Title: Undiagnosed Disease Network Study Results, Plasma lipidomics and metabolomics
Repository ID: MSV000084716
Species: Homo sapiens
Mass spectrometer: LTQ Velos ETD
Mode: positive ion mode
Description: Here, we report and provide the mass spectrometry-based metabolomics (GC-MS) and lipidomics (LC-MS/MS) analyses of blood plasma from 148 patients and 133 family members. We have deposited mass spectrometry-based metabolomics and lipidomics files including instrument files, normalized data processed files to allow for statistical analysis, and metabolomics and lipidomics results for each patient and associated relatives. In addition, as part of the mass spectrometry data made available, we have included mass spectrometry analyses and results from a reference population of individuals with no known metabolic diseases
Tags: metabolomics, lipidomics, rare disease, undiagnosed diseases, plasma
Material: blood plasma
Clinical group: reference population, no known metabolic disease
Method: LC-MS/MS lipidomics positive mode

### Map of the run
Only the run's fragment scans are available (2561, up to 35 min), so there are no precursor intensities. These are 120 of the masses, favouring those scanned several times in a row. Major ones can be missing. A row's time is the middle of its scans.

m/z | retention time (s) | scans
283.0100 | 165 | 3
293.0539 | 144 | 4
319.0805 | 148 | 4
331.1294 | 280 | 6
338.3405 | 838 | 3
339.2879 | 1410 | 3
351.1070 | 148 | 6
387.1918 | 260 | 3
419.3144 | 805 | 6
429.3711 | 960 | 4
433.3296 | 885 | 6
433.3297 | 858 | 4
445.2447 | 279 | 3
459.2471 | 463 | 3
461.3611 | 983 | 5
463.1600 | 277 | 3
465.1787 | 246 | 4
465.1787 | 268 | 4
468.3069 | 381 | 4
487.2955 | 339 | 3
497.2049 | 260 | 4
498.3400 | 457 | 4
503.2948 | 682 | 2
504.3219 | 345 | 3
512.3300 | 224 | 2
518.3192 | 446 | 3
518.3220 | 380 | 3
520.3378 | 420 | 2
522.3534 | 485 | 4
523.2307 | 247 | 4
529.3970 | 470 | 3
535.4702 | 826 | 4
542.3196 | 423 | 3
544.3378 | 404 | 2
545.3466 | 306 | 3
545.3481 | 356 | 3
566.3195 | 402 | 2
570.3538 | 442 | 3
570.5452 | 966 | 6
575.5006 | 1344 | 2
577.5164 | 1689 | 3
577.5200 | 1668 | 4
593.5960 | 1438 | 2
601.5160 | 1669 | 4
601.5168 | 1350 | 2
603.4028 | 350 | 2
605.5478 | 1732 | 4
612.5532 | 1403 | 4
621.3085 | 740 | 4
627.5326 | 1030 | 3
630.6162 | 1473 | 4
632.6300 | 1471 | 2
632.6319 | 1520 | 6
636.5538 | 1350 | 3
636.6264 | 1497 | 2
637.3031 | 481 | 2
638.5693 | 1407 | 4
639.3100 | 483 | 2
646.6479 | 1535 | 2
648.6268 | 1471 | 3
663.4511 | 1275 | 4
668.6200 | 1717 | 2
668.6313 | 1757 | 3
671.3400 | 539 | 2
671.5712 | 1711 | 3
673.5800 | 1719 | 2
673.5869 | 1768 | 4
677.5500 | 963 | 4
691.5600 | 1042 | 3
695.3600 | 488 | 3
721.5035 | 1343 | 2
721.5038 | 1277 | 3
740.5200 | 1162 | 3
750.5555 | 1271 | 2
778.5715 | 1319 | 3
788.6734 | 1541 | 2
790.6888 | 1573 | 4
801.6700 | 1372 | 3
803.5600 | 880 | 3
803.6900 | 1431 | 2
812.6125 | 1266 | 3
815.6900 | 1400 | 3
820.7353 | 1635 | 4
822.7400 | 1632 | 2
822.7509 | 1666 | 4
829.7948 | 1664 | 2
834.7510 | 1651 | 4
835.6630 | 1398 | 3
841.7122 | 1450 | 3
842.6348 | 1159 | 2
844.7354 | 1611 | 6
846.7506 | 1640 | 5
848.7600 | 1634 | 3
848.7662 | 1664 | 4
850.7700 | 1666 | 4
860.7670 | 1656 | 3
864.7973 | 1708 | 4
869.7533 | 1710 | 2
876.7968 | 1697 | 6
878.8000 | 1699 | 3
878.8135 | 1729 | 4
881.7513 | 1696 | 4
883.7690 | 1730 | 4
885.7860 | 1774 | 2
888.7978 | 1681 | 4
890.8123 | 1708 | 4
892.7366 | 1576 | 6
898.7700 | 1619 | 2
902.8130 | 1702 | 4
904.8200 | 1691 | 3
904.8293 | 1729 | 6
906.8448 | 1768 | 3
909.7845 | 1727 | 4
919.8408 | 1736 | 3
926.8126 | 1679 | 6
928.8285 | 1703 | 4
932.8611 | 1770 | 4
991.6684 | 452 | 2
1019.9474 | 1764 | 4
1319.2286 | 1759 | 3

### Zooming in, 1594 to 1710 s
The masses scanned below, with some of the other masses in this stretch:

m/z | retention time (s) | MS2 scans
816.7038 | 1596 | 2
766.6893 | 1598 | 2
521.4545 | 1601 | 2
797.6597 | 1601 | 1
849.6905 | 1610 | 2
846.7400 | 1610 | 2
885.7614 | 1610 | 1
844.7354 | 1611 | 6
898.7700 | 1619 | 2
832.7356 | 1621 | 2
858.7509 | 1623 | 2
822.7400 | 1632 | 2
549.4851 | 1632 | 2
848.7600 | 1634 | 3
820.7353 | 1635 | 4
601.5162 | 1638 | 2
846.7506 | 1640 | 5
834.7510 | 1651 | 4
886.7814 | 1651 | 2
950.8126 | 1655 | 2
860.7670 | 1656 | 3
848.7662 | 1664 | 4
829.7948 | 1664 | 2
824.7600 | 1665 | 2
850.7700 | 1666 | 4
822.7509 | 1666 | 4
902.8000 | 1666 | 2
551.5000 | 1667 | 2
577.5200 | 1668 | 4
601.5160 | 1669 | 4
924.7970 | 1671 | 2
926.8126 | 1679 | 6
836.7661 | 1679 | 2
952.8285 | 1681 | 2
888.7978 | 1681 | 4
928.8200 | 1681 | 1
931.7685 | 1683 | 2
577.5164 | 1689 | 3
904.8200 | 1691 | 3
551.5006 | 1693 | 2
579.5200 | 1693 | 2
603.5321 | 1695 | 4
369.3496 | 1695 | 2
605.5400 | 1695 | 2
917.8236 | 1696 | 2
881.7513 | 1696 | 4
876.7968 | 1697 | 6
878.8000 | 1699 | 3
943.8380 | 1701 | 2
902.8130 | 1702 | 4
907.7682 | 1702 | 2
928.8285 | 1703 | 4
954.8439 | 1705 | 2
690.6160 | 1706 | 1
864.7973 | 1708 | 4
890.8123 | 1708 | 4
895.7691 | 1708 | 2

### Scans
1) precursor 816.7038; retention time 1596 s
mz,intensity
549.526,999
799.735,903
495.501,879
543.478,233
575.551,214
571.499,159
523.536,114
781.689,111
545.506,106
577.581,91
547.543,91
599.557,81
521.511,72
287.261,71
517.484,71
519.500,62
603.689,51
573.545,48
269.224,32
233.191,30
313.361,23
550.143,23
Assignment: Peaks explained: 599.557 C37H75O5+, 573.545 C35H73O5+, 547.543 C37H71O2+. Ion formula probably C51H94NO6+. Class: Glycerolipids.

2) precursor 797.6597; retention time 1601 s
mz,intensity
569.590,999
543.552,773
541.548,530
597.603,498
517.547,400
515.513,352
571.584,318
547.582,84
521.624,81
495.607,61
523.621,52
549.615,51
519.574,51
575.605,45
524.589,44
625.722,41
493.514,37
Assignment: Ion formula C49H90NaO6+; adduct and structure open. A better scan would help confirm this.

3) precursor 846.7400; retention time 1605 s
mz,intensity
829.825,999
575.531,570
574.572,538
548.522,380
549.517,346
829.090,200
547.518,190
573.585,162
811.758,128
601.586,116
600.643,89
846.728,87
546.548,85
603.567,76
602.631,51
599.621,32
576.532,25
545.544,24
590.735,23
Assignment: Ion formula probably C53H98NO6+. The selected precursor is its M+2 isotope peak.

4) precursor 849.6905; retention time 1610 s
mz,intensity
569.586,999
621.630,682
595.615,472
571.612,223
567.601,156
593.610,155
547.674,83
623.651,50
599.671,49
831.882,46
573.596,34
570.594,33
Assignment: Ion formula probably C53H94NaO6+.

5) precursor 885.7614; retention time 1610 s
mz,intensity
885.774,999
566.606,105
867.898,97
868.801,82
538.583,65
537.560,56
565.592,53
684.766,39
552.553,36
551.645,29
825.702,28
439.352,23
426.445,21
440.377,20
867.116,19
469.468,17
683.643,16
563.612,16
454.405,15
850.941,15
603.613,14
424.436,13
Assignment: Ion formula probably C55H101N2O6+. Another ion of the same compound would help confirm this.

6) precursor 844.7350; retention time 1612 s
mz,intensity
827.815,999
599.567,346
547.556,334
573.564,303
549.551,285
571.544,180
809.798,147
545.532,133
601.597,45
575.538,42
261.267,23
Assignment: Fragment formulas: 575.538 C38H71O3+, 571.544 C39H71O2+. Ion formula probably C53H98NO6+.

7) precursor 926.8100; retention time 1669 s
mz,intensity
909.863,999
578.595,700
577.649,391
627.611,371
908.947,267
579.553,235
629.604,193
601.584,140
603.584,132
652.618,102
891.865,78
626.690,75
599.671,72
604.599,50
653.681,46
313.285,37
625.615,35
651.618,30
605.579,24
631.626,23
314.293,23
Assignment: Ion formula C59H108NO6+; adduct and structure open. A better scan would help confirm this.

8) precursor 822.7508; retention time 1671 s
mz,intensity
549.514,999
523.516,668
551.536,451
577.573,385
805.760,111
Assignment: Ion formula probably C51H100NO6+.

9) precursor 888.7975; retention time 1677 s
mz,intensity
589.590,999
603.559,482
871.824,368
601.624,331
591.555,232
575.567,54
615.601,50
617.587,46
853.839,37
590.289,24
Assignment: Fragments: 601.624 C42H81O+, 589.590 C40H77O2+. Ion formula probably C56H106NO6+.

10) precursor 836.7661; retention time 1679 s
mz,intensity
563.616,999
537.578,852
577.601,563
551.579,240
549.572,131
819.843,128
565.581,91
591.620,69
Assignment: Ion formula C52H102NO6+; adduct and structure open. A better scan would help confirm this.

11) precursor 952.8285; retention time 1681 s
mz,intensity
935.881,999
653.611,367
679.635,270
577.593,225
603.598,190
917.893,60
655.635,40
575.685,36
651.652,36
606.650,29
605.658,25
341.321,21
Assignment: Ion formula C61H110NO6+; adduct and structure open. A better scan would help confirm this.

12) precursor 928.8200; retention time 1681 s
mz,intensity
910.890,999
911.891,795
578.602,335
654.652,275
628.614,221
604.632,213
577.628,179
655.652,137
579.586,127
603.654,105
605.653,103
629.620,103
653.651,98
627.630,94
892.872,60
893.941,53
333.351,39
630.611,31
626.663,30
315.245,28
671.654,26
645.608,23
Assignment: Ion formula C59H108NO6+; adduct and structure open. The selected precursor is its M+2 isotope peak.

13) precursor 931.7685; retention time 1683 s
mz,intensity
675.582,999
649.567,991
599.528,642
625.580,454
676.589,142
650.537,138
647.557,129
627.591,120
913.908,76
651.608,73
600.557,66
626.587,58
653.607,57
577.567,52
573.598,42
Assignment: Ion formula C59H104NaO6+; adduct and structure open. A better scan would help confirm this.

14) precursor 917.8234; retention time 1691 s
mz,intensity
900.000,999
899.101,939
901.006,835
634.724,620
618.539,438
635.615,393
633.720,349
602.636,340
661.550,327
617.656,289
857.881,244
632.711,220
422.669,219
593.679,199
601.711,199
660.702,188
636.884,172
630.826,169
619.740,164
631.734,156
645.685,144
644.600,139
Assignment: Ion formula probably C57H109N2O6+. Another ion of the same compound would help confirm this.

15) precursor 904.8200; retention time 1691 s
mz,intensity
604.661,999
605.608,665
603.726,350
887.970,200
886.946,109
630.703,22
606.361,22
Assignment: Ion formula probably C57H108NO6+. The selected precursor is its M+2 isotope peak.

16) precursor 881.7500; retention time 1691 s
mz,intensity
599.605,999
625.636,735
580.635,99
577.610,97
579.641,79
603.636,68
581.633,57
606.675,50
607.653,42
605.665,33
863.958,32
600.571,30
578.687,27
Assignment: Ion formula C55H102NaO6+; adduct and structure open. A better scan would help confirm this.

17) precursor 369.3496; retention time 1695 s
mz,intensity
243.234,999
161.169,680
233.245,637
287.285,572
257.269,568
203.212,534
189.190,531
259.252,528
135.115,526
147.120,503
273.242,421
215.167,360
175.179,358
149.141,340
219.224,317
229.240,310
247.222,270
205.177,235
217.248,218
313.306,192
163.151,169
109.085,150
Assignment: Ion formula probably C27H45+. A better scan would help confirm this. Much of the strong signal is not assigned to this ion.

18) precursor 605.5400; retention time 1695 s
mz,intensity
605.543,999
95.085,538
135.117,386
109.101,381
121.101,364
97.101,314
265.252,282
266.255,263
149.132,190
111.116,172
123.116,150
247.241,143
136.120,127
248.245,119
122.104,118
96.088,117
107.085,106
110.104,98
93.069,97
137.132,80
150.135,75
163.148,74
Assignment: Low-mass fragments fit 135.117 C10H15+, 121.101 C9H13+, 109.101 C8H13+, 97.101 C7H13+, 95.085 C7H11+. No formula scored well. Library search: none.

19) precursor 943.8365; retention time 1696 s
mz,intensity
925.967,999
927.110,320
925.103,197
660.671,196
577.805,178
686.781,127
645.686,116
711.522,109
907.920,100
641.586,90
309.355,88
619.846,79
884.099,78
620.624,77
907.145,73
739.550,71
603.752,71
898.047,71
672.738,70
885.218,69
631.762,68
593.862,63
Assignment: Ion formula probably C59H111N2O6+. Another ion of the same compound would help confirm this.

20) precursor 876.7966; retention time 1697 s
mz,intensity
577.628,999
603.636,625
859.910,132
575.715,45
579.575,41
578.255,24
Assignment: Ion formula probably C55H106NO6+.

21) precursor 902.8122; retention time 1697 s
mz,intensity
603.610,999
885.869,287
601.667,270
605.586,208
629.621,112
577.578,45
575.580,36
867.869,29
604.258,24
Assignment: Ion formula probably C57H108NO6+. A better scan would help confirm this.

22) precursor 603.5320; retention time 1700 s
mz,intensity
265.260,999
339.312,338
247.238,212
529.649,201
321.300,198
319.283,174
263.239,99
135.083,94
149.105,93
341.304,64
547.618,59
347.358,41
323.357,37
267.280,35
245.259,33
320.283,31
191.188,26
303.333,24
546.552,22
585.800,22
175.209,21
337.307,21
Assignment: Fragments: 341.304 C21H41O3+, 319.283 C18H39O4+. Ion formula probably C39H71O4+.

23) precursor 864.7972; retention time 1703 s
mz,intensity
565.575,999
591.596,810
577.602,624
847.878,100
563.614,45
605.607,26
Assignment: Ion formula C54H106NO6+; adduct and structure open. A better scan would help confirm this.

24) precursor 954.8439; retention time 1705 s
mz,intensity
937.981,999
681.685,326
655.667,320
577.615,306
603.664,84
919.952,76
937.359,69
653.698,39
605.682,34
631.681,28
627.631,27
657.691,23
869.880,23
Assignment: Ion formula probably C61H112NO6+. Much of the strong signal is not assigned to this ion.

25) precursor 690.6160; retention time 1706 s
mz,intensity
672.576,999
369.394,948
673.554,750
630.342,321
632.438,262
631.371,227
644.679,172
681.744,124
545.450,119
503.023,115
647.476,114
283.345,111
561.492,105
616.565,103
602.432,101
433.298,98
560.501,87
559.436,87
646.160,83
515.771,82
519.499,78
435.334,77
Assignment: Ion formula probably C47H80NO2+. A better scan would help confirm this.

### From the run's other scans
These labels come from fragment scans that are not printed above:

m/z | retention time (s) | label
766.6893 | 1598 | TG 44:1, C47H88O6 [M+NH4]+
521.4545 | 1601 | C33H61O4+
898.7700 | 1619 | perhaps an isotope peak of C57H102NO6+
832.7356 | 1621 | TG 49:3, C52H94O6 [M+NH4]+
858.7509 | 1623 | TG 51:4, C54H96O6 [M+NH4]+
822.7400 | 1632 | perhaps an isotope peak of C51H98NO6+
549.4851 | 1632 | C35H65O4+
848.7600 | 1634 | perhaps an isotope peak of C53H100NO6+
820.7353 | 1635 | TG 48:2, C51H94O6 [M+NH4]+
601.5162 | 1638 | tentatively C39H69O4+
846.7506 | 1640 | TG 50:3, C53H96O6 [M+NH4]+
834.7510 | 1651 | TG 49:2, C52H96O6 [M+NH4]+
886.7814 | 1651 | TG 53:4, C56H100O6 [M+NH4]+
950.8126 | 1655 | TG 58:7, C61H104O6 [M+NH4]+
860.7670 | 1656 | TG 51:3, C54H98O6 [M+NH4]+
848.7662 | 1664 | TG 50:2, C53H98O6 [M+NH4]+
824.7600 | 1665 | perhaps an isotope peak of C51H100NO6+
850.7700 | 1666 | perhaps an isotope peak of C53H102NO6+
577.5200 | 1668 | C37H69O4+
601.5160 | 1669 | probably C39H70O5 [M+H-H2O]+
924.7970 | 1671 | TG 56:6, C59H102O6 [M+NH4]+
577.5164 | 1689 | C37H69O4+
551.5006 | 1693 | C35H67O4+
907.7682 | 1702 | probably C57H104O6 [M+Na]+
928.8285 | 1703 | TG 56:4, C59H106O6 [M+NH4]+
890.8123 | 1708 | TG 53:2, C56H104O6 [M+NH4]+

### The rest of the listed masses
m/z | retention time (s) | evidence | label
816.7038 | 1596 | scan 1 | tentatively C51H94NO6+
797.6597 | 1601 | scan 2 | probably C49H90NaO6+
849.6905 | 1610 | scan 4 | tentatively C53H94NaO6+
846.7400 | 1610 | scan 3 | perhaps an isotope peak of C53H98NO6+
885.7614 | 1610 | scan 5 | tentatively C55H101N2O6+
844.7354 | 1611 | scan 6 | tentatively C53H98NO6+
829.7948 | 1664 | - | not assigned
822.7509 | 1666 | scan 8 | tentatively C51H100NO6+
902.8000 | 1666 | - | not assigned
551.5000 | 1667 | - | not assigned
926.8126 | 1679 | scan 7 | probably C59H108NO6+
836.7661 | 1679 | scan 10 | probably C52H102NO6+
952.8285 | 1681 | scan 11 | probably C61H110NO6+
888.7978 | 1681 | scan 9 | tentatively C56H106NO6+
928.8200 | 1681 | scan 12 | perhaps an isotope peak of C59H108NO6+
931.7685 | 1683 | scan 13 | probably C59H104NaO6+
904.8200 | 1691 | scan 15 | perhaps an isotope peak of C57H108NO6+
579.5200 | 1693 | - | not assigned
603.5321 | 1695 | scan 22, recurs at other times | tentatively C39H71O4+ (perhaps background, or a peak's tail)
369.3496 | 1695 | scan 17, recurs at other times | tentatively C27H45+ (the spectrum may be mixed) (perhaps background, or a peak's tail)
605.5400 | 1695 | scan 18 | not assigned
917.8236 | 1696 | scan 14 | tentatively C57H109N2O6+
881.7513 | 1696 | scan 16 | probably C55H102NaO6+
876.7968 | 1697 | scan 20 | tentatively C55H106NO6+
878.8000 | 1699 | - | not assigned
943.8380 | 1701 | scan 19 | tentatively C59H111N2O6+
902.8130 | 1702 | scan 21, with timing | probably [M+NH4]+ of the molecule that gives 907.7682 (C57H104O6)
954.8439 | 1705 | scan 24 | tentatively C61H112NO6+ (the spectrum may be mixed)
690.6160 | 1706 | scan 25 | tentatively C47H80NO2+
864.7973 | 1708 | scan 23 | probably C54H106NO6+
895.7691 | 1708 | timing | probably [M+Na]+ of the molecule that gives 890.8123 (TG 53:2)

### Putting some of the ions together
- At 1702 s, 2 masses probably come from one molecule, C57H104O6: 907.7682 [M+Na]+ and 902.8130 [M+NH4]+.
- At 1708 s, 2 masses probably come from one molecule, TG 53:2 (C56H104O6): 890.8123 [M+NH4]+ and 895.7691 [M+Na]+.